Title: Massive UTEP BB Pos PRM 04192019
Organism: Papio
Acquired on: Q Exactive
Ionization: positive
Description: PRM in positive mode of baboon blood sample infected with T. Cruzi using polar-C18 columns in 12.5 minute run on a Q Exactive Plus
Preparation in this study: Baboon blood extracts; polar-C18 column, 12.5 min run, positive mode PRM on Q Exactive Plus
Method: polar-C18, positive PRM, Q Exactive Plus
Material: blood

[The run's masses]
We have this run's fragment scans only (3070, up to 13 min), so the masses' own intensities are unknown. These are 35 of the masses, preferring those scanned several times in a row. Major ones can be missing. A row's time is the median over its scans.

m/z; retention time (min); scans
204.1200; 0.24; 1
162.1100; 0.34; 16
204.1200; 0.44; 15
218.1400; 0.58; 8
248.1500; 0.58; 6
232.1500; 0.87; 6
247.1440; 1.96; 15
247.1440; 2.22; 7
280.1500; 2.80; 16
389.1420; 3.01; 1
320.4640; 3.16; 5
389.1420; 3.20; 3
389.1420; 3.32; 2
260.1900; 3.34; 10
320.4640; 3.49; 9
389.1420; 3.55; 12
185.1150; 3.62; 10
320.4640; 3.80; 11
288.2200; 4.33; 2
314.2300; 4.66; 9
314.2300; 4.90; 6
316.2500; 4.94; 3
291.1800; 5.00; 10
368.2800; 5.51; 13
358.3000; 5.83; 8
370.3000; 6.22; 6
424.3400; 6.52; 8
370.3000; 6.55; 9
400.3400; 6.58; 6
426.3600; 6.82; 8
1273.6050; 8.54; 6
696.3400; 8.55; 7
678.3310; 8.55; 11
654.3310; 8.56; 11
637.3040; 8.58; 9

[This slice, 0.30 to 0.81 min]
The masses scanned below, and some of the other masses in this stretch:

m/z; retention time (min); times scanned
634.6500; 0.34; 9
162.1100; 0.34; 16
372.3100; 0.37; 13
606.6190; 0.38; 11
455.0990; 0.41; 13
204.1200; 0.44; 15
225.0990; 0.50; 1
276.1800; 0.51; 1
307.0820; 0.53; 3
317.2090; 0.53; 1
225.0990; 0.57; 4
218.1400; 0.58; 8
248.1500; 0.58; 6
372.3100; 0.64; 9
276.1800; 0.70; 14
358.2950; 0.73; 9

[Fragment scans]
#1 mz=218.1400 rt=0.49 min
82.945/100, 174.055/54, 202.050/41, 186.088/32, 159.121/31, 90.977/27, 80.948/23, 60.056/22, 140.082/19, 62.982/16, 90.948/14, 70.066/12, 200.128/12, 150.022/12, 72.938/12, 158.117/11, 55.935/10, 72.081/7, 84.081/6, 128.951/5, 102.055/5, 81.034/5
Composition C10H20NO4+; not identified further. A better scan would help confirm this. Much of the strong signal is not assigned to this ion.

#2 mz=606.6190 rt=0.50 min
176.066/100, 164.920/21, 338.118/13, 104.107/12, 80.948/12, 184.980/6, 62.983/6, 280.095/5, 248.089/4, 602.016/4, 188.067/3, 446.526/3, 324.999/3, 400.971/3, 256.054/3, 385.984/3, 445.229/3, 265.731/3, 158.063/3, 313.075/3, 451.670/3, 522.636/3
Reads as inorganic or metal-containing ion. A better scan would help confirm this.

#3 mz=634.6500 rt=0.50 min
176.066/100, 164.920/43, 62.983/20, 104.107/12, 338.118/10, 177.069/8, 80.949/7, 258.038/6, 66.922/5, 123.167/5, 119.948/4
Reads as inorganic or metal-containing ion. A better scan would help confirm this.

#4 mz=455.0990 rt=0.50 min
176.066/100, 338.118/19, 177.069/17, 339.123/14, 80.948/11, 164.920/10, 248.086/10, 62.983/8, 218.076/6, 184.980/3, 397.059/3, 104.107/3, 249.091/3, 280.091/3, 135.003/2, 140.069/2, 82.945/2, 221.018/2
Reads as inorganic or metal-containing ion. A better scan would help confirm this.

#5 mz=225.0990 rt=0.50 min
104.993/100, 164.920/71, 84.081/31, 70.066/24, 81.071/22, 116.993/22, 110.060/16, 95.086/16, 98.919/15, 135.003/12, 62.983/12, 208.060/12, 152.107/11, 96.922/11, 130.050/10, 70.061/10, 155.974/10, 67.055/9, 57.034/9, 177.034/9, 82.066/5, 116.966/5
Reads as inorganic or metal-containing ion. A better scan would help confirm this.

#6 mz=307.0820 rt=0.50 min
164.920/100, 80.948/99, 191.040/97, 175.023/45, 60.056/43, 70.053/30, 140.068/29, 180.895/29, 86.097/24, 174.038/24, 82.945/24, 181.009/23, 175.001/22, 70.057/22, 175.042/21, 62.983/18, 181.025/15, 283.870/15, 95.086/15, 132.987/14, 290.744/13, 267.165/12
Precursor loses C5H8O4 to 175.042. Low-mass fragments fit 95.086 C7H11+, 86.097 C5H12N+. Often a marker: 86.097 (leucine or isoleucine immonium); isomers are possible. No formula scored well. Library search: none.

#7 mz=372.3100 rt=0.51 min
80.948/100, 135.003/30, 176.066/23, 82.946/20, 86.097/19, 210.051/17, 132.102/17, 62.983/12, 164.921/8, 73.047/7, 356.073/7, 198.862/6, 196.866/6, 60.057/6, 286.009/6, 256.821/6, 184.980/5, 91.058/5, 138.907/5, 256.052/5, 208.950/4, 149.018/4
Ion formula probably C21H42NO4+. Much of the strong signal is not assigned to this ion.

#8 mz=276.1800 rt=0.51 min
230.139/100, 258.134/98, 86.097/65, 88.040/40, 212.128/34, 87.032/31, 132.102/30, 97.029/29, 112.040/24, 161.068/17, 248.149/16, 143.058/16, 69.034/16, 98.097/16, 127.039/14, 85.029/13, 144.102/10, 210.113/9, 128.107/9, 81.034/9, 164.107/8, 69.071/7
Reads as inorganic or metal-containing ion. A better scan would help confirm this.

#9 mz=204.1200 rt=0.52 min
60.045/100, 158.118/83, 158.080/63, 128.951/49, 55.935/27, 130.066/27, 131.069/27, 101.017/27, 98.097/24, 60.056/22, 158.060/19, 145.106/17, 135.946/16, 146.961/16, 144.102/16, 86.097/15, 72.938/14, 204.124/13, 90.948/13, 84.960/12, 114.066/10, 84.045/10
Reads as inorganic or metal-containing ion. A better scan would help confirm this.

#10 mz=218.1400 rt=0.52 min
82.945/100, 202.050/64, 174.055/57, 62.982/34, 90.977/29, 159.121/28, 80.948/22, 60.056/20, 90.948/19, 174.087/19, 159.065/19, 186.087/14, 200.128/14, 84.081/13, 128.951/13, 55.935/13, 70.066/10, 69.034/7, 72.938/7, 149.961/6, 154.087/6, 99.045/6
Composition C10H20NO4+; not identified further. A better scan would help confirm this. Much of the strong signal is not assigned to this ion.

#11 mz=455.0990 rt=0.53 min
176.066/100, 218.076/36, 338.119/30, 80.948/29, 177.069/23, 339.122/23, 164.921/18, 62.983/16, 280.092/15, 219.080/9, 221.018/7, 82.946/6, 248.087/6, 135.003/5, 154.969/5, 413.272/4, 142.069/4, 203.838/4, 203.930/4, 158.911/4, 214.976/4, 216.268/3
Reads as inorganic or metal-containing ion. A better scan would help confirm this.

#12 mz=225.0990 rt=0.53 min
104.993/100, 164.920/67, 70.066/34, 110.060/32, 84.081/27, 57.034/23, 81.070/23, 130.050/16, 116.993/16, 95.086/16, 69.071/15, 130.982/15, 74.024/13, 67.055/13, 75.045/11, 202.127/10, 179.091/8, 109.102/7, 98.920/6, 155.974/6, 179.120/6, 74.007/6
Reads as inorganic or metal-containing ion. A better scan would help confirm this.

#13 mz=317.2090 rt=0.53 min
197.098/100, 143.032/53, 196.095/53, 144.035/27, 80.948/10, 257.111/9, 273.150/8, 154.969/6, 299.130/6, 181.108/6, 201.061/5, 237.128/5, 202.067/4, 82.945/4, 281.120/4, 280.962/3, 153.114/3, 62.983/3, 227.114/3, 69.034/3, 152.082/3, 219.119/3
Ion formula probably C15H29N2O5+. A better scan would help confirm this. Much of the strong signal is not assigned to this ion.

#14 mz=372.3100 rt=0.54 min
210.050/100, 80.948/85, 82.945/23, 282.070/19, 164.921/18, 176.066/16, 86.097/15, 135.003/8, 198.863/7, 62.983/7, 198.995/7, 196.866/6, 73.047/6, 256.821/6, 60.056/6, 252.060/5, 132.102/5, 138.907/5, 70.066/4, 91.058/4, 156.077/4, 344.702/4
Composition C21H42NO4+; not identified further. A better scan would help confirm this. Much of the strong signal is not assigned to this ion.

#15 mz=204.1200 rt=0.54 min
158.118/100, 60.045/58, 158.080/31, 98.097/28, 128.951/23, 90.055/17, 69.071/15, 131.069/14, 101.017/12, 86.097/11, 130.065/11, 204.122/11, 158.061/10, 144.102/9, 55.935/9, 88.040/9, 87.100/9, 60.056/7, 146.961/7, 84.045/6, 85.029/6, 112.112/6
Reads as inorganic or metal-containing ion. A better scan would help confirm this.

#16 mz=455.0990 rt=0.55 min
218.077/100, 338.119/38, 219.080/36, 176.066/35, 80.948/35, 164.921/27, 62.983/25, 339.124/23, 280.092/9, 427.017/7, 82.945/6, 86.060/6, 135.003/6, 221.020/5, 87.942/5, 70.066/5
Reads as inorganic or metal-containing ion. A better scan would help confirm this.

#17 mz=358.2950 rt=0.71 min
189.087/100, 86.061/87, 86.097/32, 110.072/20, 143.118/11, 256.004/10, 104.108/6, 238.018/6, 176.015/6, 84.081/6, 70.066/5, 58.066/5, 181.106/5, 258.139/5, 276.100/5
Ion formula probably C20H40NO4+. This spectrum alone may not be enough to confirm it.

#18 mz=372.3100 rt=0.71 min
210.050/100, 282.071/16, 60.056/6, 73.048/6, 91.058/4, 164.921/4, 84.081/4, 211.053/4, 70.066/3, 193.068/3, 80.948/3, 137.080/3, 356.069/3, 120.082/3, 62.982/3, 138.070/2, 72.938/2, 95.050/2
Ion formula probably C21H42NO4+. A better scan would help confirm this. Much of the strong signal is not assigned to this ion.

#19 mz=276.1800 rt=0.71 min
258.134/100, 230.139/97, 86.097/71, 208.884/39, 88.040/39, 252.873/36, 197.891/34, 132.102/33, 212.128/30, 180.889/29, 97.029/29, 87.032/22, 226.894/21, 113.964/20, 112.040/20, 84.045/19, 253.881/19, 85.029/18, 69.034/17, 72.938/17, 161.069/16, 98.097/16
Reads as inorganic or metal-containing ion. A better scan would help confirm this.

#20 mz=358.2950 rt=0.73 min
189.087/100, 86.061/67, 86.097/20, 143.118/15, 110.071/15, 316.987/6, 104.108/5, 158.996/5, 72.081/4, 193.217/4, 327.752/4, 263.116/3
Low-mass fragments fit 104.108 C5H14NO+, 86.097 C5H12N+, 86.061 C4H8NO+. Often a marker: 86.097 (leucine or isoleucine immonium); isomers are possible. No formula scored well. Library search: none.

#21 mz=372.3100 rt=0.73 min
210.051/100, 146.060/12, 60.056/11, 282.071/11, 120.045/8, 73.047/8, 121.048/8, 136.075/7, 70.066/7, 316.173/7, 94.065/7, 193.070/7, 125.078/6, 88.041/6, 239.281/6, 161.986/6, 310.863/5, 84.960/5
Ion formula probably C21H42NO4+. A better scan would help confirm this. Much of the strong signal is not assigned to this ion.

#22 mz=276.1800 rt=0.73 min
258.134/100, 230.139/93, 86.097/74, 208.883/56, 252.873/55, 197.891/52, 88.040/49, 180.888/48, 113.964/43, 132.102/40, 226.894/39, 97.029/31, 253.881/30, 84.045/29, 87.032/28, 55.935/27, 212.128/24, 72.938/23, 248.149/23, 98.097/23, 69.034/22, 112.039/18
Reads as inorganic or metal-containing ion. A better scan would help confirm this.

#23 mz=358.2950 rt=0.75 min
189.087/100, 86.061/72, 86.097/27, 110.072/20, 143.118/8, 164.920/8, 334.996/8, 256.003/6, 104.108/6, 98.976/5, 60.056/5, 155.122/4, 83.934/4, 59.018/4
Low-mass fragments fit 104.108 C5H14NO+, 86.097 C5H12N+, 86.061 C4H8NO+. Often a marker: 86.097 (leucine or isoleucine immonium); isomers are possible. No formula scored well. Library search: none.

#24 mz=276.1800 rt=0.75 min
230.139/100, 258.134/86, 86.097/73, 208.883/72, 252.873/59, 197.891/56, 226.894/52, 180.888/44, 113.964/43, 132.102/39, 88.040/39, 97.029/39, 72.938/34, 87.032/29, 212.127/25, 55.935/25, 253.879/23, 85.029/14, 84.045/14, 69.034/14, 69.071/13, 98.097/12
Reads as inorganic or metal-containing ion. A better scan would help confirm this.

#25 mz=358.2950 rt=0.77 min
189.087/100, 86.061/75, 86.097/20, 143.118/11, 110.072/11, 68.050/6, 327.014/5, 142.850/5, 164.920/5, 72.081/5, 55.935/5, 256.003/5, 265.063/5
Low-mass fragments fit 86.097 C5H12N+, 86.061 C4H8NO+, 72.081 C4H10N+, 68.050 C4H6N+. Often a marker: 86.097 (leucine or isoleucine immonium); isomers are possible. No formula scored well. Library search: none.

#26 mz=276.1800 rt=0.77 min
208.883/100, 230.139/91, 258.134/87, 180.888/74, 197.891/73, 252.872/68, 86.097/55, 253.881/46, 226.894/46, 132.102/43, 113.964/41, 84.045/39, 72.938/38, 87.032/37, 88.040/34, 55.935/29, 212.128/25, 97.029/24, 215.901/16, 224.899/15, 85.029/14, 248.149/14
Reads as inorganic or metal-containing ion. A better scan would help confirm this.

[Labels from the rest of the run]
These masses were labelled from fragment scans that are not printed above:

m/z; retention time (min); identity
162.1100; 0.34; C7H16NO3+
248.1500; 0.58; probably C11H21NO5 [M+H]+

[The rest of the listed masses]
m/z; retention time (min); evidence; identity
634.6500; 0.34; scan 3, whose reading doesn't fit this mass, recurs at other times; no label (perhaps background, or a peak's tail)
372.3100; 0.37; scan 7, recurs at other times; tentatively C21H42NO4+ (the spectrum may be mixed) (perhaps background, or a peak's tail)
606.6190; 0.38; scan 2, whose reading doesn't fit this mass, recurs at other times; no label (perhaps background, or a peak's tail)
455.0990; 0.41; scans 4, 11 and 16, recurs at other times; probably an inorganic or metal-containing ion (perhaps background, or a peak's tail)
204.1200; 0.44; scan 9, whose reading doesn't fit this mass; no label
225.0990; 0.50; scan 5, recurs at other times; probably an inorganic or metal-containing ion (perhaps background, or a peak's tail)
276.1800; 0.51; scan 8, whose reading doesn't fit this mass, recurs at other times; no label (perhaps background, or a peak's tail)
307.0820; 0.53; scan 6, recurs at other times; no label (perhaps background, or a peak's tail)
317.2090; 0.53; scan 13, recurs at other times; tentatively C15H29N2O5+ (the spectrum may be mixed) (perhaps background, or a peak's tail)
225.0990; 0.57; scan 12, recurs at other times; probably an inorganic or metal-containing ion (perhaps background, or a peak's tail)
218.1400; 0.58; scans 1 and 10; probably C10H20NO4+ (the spectrum may be mixed)
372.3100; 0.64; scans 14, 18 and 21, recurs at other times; probably C21H42NO4+ (the spectrum may be mixed) (perhaps background, or a peak's tail)
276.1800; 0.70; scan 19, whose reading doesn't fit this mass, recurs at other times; no label (perhaps background, or a peak's tail)
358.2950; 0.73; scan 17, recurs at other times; tentatively C20H40NO4+ (perhaps background, or a peak's tail)